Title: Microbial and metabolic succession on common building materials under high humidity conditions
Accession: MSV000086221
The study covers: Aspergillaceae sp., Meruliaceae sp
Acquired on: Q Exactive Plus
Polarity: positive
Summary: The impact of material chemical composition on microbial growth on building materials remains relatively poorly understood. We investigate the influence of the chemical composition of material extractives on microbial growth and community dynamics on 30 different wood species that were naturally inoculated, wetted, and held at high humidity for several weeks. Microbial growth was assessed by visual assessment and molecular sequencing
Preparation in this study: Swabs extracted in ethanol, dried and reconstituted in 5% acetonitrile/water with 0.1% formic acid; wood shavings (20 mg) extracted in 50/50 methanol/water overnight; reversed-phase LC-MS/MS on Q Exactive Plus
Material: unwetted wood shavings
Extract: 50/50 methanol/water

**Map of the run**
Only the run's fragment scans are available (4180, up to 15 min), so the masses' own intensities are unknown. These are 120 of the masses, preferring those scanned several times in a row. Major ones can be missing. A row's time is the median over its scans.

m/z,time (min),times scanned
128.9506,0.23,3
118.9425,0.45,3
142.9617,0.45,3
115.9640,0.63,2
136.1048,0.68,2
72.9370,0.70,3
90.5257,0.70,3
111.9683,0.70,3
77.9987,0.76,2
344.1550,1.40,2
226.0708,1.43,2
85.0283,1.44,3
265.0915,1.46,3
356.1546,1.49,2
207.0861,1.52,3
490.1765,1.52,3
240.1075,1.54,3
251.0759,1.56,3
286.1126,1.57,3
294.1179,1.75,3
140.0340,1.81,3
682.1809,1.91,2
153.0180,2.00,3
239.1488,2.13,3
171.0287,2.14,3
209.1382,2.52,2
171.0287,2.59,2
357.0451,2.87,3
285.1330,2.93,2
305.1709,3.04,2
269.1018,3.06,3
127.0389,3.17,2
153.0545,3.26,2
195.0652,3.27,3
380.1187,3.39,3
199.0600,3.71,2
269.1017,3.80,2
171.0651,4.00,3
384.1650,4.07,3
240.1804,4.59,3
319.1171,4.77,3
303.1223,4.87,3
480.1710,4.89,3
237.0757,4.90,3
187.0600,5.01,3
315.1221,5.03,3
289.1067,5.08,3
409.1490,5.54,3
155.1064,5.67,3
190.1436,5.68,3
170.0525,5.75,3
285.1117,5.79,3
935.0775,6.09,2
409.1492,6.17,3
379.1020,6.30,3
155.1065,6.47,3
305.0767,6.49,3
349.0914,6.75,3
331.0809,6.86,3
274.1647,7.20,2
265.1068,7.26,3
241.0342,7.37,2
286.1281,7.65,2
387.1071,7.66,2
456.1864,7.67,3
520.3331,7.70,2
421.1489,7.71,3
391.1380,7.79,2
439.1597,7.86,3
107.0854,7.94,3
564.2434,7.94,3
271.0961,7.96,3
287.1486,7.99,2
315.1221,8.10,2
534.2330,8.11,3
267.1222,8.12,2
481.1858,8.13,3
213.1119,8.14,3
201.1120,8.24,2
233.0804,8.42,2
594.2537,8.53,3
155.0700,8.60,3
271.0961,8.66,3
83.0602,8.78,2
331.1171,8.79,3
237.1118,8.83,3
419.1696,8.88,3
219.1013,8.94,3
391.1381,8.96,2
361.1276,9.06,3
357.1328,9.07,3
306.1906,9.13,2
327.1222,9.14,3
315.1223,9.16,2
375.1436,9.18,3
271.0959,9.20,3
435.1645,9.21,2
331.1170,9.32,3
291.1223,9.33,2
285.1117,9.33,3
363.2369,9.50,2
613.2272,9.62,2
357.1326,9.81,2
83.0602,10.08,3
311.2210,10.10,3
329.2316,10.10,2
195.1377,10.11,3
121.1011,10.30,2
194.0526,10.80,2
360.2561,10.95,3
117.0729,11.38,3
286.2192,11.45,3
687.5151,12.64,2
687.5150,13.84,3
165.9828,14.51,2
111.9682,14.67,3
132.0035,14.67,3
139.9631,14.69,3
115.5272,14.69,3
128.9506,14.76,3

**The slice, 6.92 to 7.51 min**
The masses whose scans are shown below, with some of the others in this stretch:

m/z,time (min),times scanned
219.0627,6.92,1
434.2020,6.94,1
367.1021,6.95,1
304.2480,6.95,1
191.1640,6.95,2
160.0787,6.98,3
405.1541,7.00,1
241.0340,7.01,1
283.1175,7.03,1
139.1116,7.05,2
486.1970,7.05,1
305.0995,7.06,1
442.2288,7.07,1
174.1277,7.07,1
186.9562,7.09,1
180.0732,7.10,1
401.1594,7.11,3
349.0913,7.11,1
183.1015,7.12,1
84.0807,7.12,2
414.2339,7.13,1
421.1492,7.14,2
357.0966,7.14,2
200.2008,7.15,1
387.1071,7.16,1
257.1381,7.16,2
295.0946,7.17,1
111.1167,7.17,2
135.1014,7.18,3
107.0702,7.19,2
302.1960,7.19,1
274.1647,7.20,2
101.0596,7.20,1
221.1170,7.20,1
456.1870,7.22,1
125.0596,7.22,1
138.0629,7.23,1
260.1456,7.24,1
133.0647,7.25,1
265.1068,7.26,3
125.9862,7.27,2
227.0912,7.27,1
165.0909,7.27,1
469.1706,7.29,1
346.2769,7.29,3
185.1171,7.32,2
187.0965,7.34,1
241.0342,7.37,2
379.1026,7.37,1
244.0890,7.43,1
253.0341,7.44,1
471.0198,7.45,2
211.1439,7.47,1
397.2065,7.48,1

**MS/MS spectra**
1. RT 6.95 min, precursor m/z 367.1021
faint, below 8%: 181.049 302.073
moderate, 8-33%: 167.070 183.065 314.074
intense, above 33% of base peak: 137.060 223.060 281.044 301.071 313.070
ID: The ion is C17H19O9+. This ion alone may not settle the call. Estimated probability 0.91.
Peak formulas, by exact mass:
  137.060 C8H9O2+
  167.070 C9H11O3+
  181.049 C9H9O4+
  183.065 C9H11O4+
  223.060 C11H11O5+
  281.044 C16H9O5+
  301.071 C16H13O6+
  313.070 C17H13O6+ (3 H2O lost)

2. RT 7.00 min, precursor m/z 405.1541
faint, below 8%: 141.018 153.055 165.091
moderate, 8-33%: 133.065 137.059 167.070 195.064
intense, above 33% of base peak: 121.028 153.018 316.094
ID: C21H25O8+ fits the precursor's mass; [M+H]+ of C21H24O8. Structure not assigned.
Peak formulas, by exact mass:
  121.028 C7H5O2+
  133.065 C9H9O+
  137.059 C8H9O2+
  141.018 C6H5O4+
  153.018 C7H5O4+
  153.055 C8H9O3+
  165.091 C10H13O2+
  167.070 C9H11O3+
  195.064 C10H11O4+
  316.094 C17H16O6+•

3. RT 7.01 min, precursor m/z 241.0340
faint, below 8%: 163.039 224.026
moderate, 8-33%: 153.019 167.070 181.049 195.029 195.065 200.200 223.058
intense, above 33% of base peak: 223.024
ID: C10H9O7+; most likely C10H8O7 as [M+H]+. No structure assigned. Estimated probability 0.84.
Peak formulas, by exact mass:
  153.019 C7H5O4+ (C3H4O3 lost)
  195.029 C9H7O5+ (CH2O2 lost)
  223.024 C10H7O6+ (H2O lost)

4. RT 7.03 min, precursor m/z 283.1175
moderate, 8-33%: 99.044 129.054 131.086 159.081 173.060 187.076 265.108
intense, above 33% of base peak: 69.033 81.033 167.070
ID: C14H19O6+; most likely C14H18O6 as [M+H]+. No structure assigned. Estimated probability 0.88.
Chance of each structure for C14H18O6 [M+H]+:
  COc1cc(C2OCC3C(O)OCC23)cc(OC)c1O 43%
  none of these 57%
Peak formulas, by exact mass:
  69.033 C4H5O+
  81.033 C5H5O+
  99.044 C5H7O2+
  129.054 C6H9O3+
  131.086 C10H11+
  159.081 C11H11O+
  167.070 C9H11O3+
  173.060 C11H9O2+
  187.076 C12H11O2+
  265.108 C14H17O5+ (H2O lost)

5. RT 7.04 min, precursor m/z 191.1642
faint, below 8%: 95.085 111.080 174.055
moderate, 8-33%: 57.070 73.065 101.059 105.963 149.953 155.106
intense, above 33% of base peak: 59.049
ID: C10H23O3+; most likely C10H22O3 as [M+H]+. No structure assigned. Estimated probability 0.79. Class: Organooxygen compounds.
Chance of each structure for C10H22O3 [M+H]+:
  1-(1-butoxypropan-2-yloxy)propan-2-ol, CCCCOCC(C)OCC(C)O 18%
  2-(2-butoxypropoxy)propan-1-ol, CCCCOC(C)COC(C)CO 5%
  none of these 77%
Peak formulas, by exact mass:
  57.070 C4H9+
  59.049 C3H7O+
  73.065 C4H9O+
  95.085 C7H11+
  101.059 C5H9O2+
  111.080 C7H11O+

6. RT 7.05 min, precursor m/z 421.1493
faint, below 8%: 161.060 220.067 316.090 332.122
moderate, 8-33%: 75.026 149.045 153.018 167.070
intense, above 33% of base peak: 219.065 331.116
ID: C21H25O9+; most likely C21H24O9 as [M+H]+. No structure assigned. Estimated probability 0.71.
Peak formulas, by exact mass:
  149.045 C5H9O5+
  153.018 C7H5O4+
  167.070 C9H11O3+
  219.065 C12H11O4+
  331.116 C18H19O6+ (C3H6O3 lost)

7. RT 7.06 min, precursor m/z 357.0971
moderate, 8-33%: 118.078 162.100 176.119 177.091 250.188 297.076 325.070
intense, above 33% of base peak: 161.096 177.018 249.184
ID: C19H17O7+; most likely C19H16O7 as [M+H]+. No structure assigned. Estimated probability 0.87.
Peak formulas, by exact mass:
  118.078 C9H10+•
  161.096 C11H13O+
  177.018 C9H5O4+
  177.091 C11H13O2+
  297.076 C17H13O5+ (C2H4O2 lost)
  325.070 C18H13O6+ (CH4O lost)

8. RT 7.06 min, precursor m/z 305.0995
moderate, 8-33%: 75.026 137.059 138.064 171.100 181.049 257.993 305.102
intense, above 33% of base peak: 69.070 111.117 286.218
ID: Appears at about the same time as scan 4, and together they fit one molecule, C14H18O6, as [M+H]+ there and [M+Na]+ here. That would make the ion C14H18NaO6+.
Peak formulas, by exact mass:
  69.070 C5H9+
  111.117 C8H15+
  137.059 C8H9O2+
  181.049 C9H9O4+
  305.102 C14H18NaO6+ precursor

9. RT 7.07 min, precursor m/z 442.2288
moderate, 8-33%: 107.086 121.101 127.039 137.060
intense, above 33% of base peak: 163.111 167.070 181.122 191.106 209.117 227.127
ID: C18H36NO11+; most likely C18H32O11 as [M+NH4]+. No structure assigned. Estimated probability 0.92.
Peak formulas, by exact mass:
  107.086 C8H11+
  121.101 C9H13+
  127.039 C6H7O3+
  137.060 C8H9O2+
  163.111 C11H15O+
  167.070 C9H11O3+
  181.122 C11H17O2+
  191.106 C12H15O2+
  209.117 C12H17O3+
  227.127 C12H19O4+

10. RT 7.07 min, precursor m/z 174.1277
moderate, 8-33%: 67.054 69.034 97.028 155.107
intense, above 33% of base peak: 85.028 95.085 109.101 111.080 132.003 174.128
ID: Ion formula probably C12H16N+.

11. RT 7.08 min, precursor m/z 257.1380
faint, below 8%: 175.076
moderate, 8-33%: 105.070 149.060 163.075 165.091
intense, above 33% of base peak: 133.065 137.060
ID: [M+H]+ of C13H20O5; best candidate, uncertain: 2-[4-(3-Hydroxypropyl)-2-methoxyphenoxy]-1,3-propanediol, COc1cc(CCCO)ccc1OC(CO)CO. Estimated probability 0.64. Class: Phenol ethers.
Chance of each structure for C13H20O5 [M+H]+:
  2-[4-(3-Hydroxypropyl)-2-methoxyphenoxy]-1,3-propanediol, COc1cc(CCCO)ccc1OC(CO)CO 64%
  none of these 36%
Peak formulas, by exact mass:
  105.070 C8H9+
  133.065 C9H9O+
  137.060 C8H9O2+
  163.075 C10H11O2+
  165.091 C10H13O2+ (C3H8O3 lost)
  175.076 C11H11O2+

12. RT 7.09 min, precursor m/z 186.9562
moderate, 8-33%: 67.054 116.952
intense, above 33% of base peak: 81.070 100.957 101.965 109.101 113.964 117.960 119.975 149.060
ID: Likely inorganic or metal-containing ion. Estimated probability 0.80.

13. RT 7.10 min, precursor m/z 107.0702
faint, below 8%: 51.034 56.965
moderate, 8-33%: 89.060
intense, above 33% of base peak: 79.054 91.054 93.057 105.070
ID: The ion is C4H11O3+. Some main peaks are unassigned, so the spectrum may be mixed.

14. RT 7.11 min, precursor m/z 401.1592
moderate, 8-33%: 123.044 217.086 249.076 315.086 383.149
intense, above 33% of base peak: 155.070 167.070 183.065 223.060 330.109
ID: The ion is C22H25O7+. Estimated probability 1.00.
Peak formulas, by exact mass:
  123.044 C7H7O2+
  155.070 C8H11O3+
  167.070 C9H11O3+
  183.065 C9H11O4+
  217.086 C13H13O3+
  223.060 C11H11O5+
  249.076 C13H13O5+
  315.086 C17H15O6+ (C5H10O lost)
  330.109 C18H18O6+•
  383.149 C22H23O6+ (H2O lost)

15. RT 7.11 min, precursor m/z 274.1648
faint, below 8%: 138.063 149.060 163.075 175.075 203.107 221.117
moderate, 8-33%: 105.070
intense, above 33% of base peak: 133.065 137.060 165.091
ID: Appears at about the same time as scan 11, and the two masses fit one molecule, C13H20O5, as [M+H]+ there and [M+NH4]+ here. The ion is then C13H24NO5+.
Peak formulas, by exact mass:
  105.070 C8H9+
  133.065 C9H9O+
  137.060 C8H9O2+
  149.060 C9H9O2+
  163.075 C10H11O2+
  165.091 C10H13O2+
  175.075 C11H11O2+
  203.107 C13H15O2+
  221.117 C13H17O3+ (2 H2O + NH3 lost)

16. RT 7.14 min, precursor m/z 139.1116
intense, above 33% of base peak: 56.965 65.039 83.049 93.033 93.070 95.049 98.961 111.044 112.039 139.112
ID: The ion is C9H15O+.

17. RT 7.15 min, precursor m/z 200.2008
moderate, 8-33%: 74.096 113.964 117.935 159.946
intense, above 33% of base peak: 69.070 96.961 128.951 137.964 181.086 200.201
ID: Ion formula probably C12H26NO+. The call may need more than this one scan. Some main peaks are unassigned, so the spectrum may be mixed.

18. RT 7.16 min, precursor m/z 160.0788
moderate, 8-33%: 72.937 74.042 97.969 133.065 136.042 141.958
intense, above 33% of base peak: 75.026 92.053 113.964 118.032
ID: Mass differences fit C3H6 to 118.032.

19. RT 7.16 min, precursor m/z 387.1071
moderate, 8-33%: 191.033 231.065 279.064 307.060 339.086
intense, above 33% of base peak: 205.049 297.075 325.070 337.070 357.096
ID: C20H19O8+; most likely C20H18O8 as [M+H]+. No structure assigned. Estimated probability 0.97.
Peak formulas, by exact mass:
  191.033 C10H7O4+
  205.049 C11H9O4+
  231.065 C13H11O4+
  279.064 C17H11O4+
  297.075 C17H13O5+ (C3H6O3 lost)
  307.060 C18H11O5+
  325.070 C18H13O6+ (C2H6O2 lost)
  337.070 C19H13O6+
  339.086 C19H15O6+ (CH4O2 lost)
  357.096 C19H17O7+ (CH2O lost)

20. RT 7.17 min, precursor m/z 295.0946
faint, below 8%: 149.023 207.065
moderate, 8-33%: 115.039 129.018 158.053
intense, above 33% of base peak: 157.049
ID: Elutes with scan 11, and the two masses fit one molecule, C13H20O5, as [M+H]+ there and [M+K]+ here. So this ion is probably C13H20KO5+.
Peak formulas, by exact mass:
  115.039 C5H7O3+
  129.018 C5H5O4+
  149.023 C8H5O3+
  157.049 C7H9O4+

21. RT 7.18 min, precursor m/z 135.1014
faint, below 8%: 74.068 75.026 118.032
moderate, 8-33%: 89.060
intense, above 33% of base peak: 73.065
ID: [M+H]+ of C6H14O3, probably 2-(2-Ethoxyethoxy)ethanol, CCOCCOCCO. Estimated probability 0.80. Class: Organooxygen compounds.
Chance of each structure for C6H14O3 [M+H]+:
  2-(2-Ethoxyethoxy)ethanol, CCOCCOCCO 80%
  none of these 20%
Peak formulas, by exact mass:
  73.065 C4H9O+ (*CCOCC)
  89.060 C4H9O2+ (C2H6O lost)

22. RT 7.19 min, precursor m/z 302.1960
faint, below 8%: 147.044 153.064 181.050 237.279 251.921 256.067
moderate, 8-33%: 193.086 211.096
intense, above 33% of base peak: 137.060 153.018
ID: The ion is C15H28NO5+. Estimated probability 0.90.
Peak formulas, by exact mass:
  137.060 C8H9O2+
  147.044 C9H7O2+
  153.018 C7H5O4+

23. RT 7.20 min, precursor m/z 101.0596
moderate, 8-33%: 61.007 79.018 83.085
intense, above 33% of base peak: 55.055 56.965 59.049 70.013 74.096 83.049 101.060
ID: The ion is C5H9O2+. Possibly formed in the source.

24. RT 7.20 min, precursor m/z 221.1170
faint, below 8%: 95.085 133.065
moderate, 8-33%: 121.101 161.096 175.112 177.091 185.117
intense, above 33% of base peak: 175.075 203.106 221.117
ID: The ion is C13H17O3+. Estimated probability 1.00.
Peak formulas, by exact mass:
  95.085 C7H11+
  121.101 C9H13+
  133.065 C9H9O+ (C4H8O2 lost)
  161.096 C11H13O+ (C2H4O2 lost)
  175.075 C11H11O2+ (C2H6O lost)
  175.112 C12H15O+ (CH2O2 lost)
  177.091 C11H13O2+ (C2H4O lost)
  203.106 C13H15O2+ (H2O lost)
  221.117 C13H17O3+ precursor

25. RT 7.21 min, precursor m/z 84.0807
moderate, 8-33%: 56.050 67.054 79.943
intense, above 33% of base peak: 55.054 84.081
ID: C5H10N+; most likely C5H9N as [M+H]+. No structure assigned. Estimated probability 0.84.
Peak formulas, by exact mass:
  55.054 C4H7+ (CH3N lost)
  56.050 C3H6N+ (C2H4 lost)
  67.054 C5H7+ (NH3 lost)
  84.081 C5H10N+ precursor

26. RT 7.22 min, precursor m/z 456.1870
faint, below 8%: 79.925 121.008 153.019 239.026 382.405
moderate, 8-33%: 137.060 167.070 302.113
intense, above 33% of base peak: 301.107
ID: Ranked ion formulas (unconfirmed): C20H31N3O7P+ 0.15.

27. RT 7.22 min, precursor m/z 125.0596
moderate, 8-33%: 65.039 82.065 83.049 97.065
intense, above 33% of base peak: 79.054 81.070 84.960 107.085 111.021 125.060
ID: The ion is C7H9O2+.

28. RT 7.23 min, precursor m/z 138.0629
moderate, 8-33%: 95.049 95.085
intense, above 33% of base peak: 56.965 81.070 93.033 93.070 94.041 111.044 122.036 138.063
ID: The ion is C8H9O2+. The selected precursor is its M+1 isotope peak. Estimated probability 0.94.

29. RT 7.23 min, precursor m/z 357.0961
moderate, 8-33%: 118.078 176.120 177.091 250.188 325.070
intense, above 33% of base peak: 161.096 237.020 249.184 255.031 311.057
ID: Ion formula probably C19H17O7+.

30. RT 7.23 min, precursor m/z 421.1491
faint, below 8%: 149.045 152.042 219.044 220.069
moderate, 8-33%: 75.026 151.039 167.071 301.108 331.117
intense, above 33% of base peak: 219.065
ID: C21H25O9+; most likely C21H24O9 as [M+H]+. No structure assigned. Estimated probability 0.70.
Peak formulas, by exact mass:
  149.045 C5H9O5+
  151.039 C8H7O3+
  167.071 C9H11O3+
  219.065 C12H11O4+
  301.108 C17H17O5+
  331.117 C18H19O6+ (C3H6O3 lost)

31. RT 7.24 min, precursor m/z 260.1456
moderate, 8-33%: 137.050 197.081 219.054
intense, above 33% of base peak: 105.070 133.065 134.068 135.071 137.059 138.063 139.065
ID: Fragments with one fitting formula: 105.070 C8H9+.

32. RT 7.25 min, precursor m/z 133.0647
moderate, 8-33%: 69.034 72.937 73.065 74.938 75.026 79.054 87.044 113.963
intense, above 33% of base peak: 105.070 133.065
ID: The ion is C9H9O+. Possibly formed in the source. Estimated probability 1.00.
Peak formulas, by exact mass:
  69.034 C4H5O+ (C5H4 lost)
  79.054 C6H7+ (C3H2O lost)
  105.070 C8H9+ (CO lost)
  133.065 C9H9O+ precursor

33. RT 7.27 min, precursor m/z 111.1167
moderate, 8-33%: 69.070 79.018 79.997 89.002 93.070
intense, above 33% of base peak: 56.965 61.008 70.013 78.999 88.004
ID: The ion is C8H15+. A better scan would help confirm this. Some main peaks are unassigned, so the spectrum may be mixed.

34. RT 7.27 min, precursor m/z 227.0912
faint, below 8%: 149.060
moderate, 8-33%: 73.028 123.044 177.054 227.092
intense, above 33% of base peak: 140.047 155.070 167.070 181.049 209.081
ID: [M+H]+ of C11H14O5; a weak lead is COc1cc(C(=O)CCO)cc(OC)c1O or something close to it. Estimated probability 0.51. Class: Organooxygen compounds.
Chance of each structure for C11H14O5 [M+H]+:
  COc1cc(C(=O)CCO)cc(OC)c1O 20%
  none of these 80%
Peak formulas, by exact mass:
  73.028 C3H5O2+
  123.044 C7H7O2+
  140.047 C7H8O3+•
  149.060 C9H9O2+ (C2H6O3 lost)
  155.070 C8H11O3+ (C3H4O2 lost)
  167.070 C9H11O3+ (C2H4O2 lost)
  177.054 C10H9O3+
  181.049 C9H9O4+ (C2H6O lost)
  209.081 C11H13O4+ (H2O lost)
  227.092 C11H15O5+ precursor

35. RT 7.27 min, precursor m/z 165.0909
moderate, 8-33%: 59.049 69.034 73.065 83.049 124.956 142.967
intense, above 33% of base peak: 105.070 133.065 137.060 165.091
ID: Likely Isoeugenol, CC=Cc1ccc(O)c(OC)c1 or a close isomer (C10H12O2, [M+H]+). Estimated probability 0.72. Class: Phenols.
Chance of each structure:
  Isoeugenol, CC=Cc1ccc(O)c(OC)c1 as [M+H]+ 17%
  4-(1-hydroxypropyl)-2-methoxyphenol, CCC(O)c1ccc(O)c(OC)c1 as [M+H-H2O]+ 9%
  4-[(2S)-2-hydroxypropyl]-2-methoxyphenol, COc1cc(CC(C)O)ccc1O as [M+H-H2O]+ 5%
  2-methoxy-5-[(E)-prop-1-enyl]phenol, CC=Cc1ccc(OC)c(O)c1 as [M+H]+ 3%
  none of these 66%
Peak formulas, by exact mass:
  59.049 C3H7O+
  69.034 C4H5O+ (C6H8O lost)
  73.065 C4H9O+ (C6H4O lost)
  83.049 C5H7O+ (C5H6O lost)
  105.070 C8H9+ (C2H4O2 lost)
  133.065 C9H9O+ (CH4O lost)
  137.060 C8H9O2+ (C2H4 lost)
  165.091 C10H13O2+ precursor

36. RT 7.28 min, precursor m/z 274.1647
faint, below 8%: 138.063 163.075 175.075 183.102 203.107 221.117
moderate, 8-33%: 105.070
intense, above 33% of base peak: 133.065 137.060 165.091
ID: This mass peaks at the same time as that of scan 11, and together they fit one molecule, C13H20O5, as [M+H]+ there and [M+NH4]+ here. So this ion is probably C13H24NO5+.
Peak formulas, by exact mass:
  105.070 C8H9+
  133.065 C9H9O+
  137.060 C8H9O2+
  163.075 C10H11O2+
  165.091 C10H13O2+
  175.075 C11H11O2+
  203.107 C13H15O2+
  221.117 C13H17O3+ (2 H2O + NH3 lost)

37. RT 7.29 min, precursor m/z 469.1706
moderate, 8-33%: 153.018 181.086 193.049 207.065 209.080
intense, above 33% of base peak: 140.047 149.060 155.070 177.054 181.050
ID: C22H29O11+; most likely C22H28O11 as [M+H]+. No structure assigned. Estimated probability 0.85.
Peak formulas, by exact mass:
  140.047 C7H8O3+•
  149.060 C9H9O2+
  153.018 C7H5O4+
  155.070 C8H11O3+
  177.054 C10H9O3+
  181.050 C9H9O4+
  181.086 C10H13O3+
  193.049 C10H9O4+
  207.065 C11H11O4+
  209.080 C11H13O4+

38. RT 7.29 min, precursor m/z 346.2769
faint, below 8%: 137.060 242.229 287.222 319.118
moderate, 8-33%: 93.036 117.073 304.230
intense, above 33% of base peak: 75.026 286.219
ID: Mass differences fit C3H6 to 304.230. Ranked ion formulas (unconfirmed): C19H40NO2S+ 0.66. Top candidate: [M+H]+ of C19H39NO2S. Under C19H40NO2S+: peaks explained: 304.230 C16H34NO2S+, 286.219 C16H32NOS+, 117.073 C6H13S+, 93.036 C3H9OS+, 75.026 C3H7S+.

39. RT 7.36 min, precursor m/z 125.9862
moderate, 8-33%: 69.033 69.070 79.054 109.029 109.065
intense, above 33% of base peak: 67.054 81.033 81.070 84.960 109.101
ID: Unknown.

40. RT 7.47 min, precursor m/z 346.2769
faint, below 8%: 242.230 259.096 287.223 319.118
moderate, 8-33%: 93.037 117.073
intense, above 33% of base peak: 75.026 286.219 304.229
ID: Mass differences fit C3H6 to 304.229. Ranked ion formulas (unconfirmed): C19H40NO2S+ 0.21.

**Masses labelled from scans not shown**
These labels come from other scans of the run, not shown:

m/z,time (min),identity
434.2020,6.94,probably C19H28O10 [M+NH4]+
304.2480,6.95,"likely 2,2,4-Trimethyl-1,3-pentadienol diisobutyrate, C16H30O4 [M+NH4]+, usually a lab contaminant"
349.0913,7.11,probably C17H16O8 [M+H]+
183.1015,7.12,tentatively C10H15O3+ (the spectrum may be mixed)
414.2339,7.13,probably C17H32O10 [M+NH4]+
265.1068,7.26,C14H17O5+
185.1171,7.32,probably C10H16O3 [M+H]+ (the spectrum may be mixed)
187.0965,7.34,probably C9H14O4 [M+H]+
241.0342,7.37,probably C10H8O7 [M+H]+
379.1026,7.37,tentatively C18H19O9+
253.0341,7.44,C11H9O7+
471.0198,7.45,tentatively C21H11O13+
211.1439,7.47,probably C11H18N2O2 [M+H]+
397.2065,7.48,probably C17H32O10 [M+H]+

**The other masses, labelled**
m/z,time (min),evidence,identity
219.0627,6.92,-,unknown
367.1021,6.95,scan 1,probably C17H19O9+
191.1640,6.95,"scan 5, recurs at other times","probably C10H22O3 [M+H]+ (perhaps background, or a peak's tail)"
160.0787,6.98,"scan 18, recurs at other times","unknown (perhaps background, or a peak's tail)"
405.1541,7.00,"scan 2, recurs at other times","probably C21H24O8 [M+H]+ (perhaps background, or a peak's tail)"
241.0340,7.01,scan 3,probably C10H8O7 [M+H]+
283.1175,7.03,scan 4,probably C14H18O6 [M+H]+
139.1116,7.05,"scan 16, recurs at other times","probably C9H15O+ (perhaps background, or a peak's tail)"
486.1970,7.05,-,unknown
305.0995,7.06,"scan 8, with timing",probably [M+Na]+ of the molecule that gives 283.1175 (C14H18O6)
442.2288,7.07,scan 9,probably C18H32O11 [M+NH4]+
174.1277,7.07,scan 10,tentatively C12H16N+
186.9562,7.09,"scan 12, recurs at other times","probably an inorganic or metal-containing ion (perhaps background, or a peak's tail)"
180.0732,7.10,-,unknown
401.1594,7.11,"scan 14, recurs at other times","C22H25O7+ (perhaps background, or a peak's tail)"
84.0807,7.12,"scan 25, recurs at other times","probably C5H9N [M+H]+ (perhaps background, or a peak's tail)"
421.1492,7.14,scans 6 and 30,probably C21H24O9 [M+H]+
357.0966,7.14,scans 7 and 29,probably C19H16O7 [M+H]+
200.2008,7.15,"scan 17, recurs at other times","tentatively C12H26NO+ (the spectrum may be mixed) (perhaps background, or a peak's tail)"
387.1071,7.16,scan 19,probably C20H18O8 [M+H]+
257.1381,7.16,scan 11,"tentatively 2-[4-(3-Hydroxypropyl)-2-methoxyphenoxy]-1,3-propanediol, C13H20O5 [M+H]+"
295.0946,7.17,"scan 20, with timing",probably [M+K]+ of the molecule that gives 257.1381 (C13H20O5)
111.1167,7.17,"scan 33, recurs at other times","probably C8H15+ (the spectrum may be mixed) (perhaps background, or a peak's tail)"
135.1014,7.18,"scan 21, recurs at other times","likely 2-(2-Ethoxyethoxy)ethanol, C6H14O3 [M+H]+, usually a lab contaminant (perhaps background, or a peak's tail)"
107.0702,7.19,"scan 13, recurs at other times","probably C4H11O3+ (the spectrum may be mixed) (perhaps background, or a peak's tail)"
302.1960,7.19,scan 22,C15H28NO5+
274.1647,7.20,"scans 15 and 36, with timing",probably [M+NH4]+ of the molecule that gives 257.1381 (C13H20O5)
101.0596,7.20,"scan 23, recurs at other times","probably C5H9O2+ (perhaps background, or a peak's tail)"
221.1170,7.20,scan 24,C13H17O3+
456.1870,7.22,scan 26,unknown
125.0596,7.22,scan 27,probably C7H9O2+
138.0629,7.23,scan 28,perhaps an isotope peak of C8H9O2+
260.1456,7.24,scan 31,unknown
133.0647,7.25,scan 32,C9H9O+
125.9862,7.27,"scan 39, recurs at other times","unknown (perhaps background, or a peak's tail)"
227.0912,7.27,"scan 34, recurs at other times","tentatively COc1cc(C(=O)CCO)cc(OC)c1O or an isomer, C11H14O5 [M+H]+ (perhaps background, or a peak's tail)"
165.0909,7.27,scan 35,"likely Isoeugenol or an isomer, C10H12O2 [M+H]+"
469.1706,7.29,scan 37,probably C22H28O11 [M+H]+
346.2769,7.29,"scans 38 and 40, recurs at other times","unknown (perhaps background, or a peak's tail)"
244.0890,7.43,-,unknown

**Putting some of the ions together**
- At 7.03 min, 2 masses probably come from one molecule, C14H18O6: 283.1175 [M+H]+ and 305.0995 [M+Na]+.
- At 7.16 min, 3 masses probably come from one molecule, tentatively 2-[4-(3-Hydroxypropyl)-2-methoxyphenoxy]-1,3-propanediol (C13H20O5): 257.1381 [M+H]+, 274.1647 [M+NH4]+ and 295.0946 [M+K]+.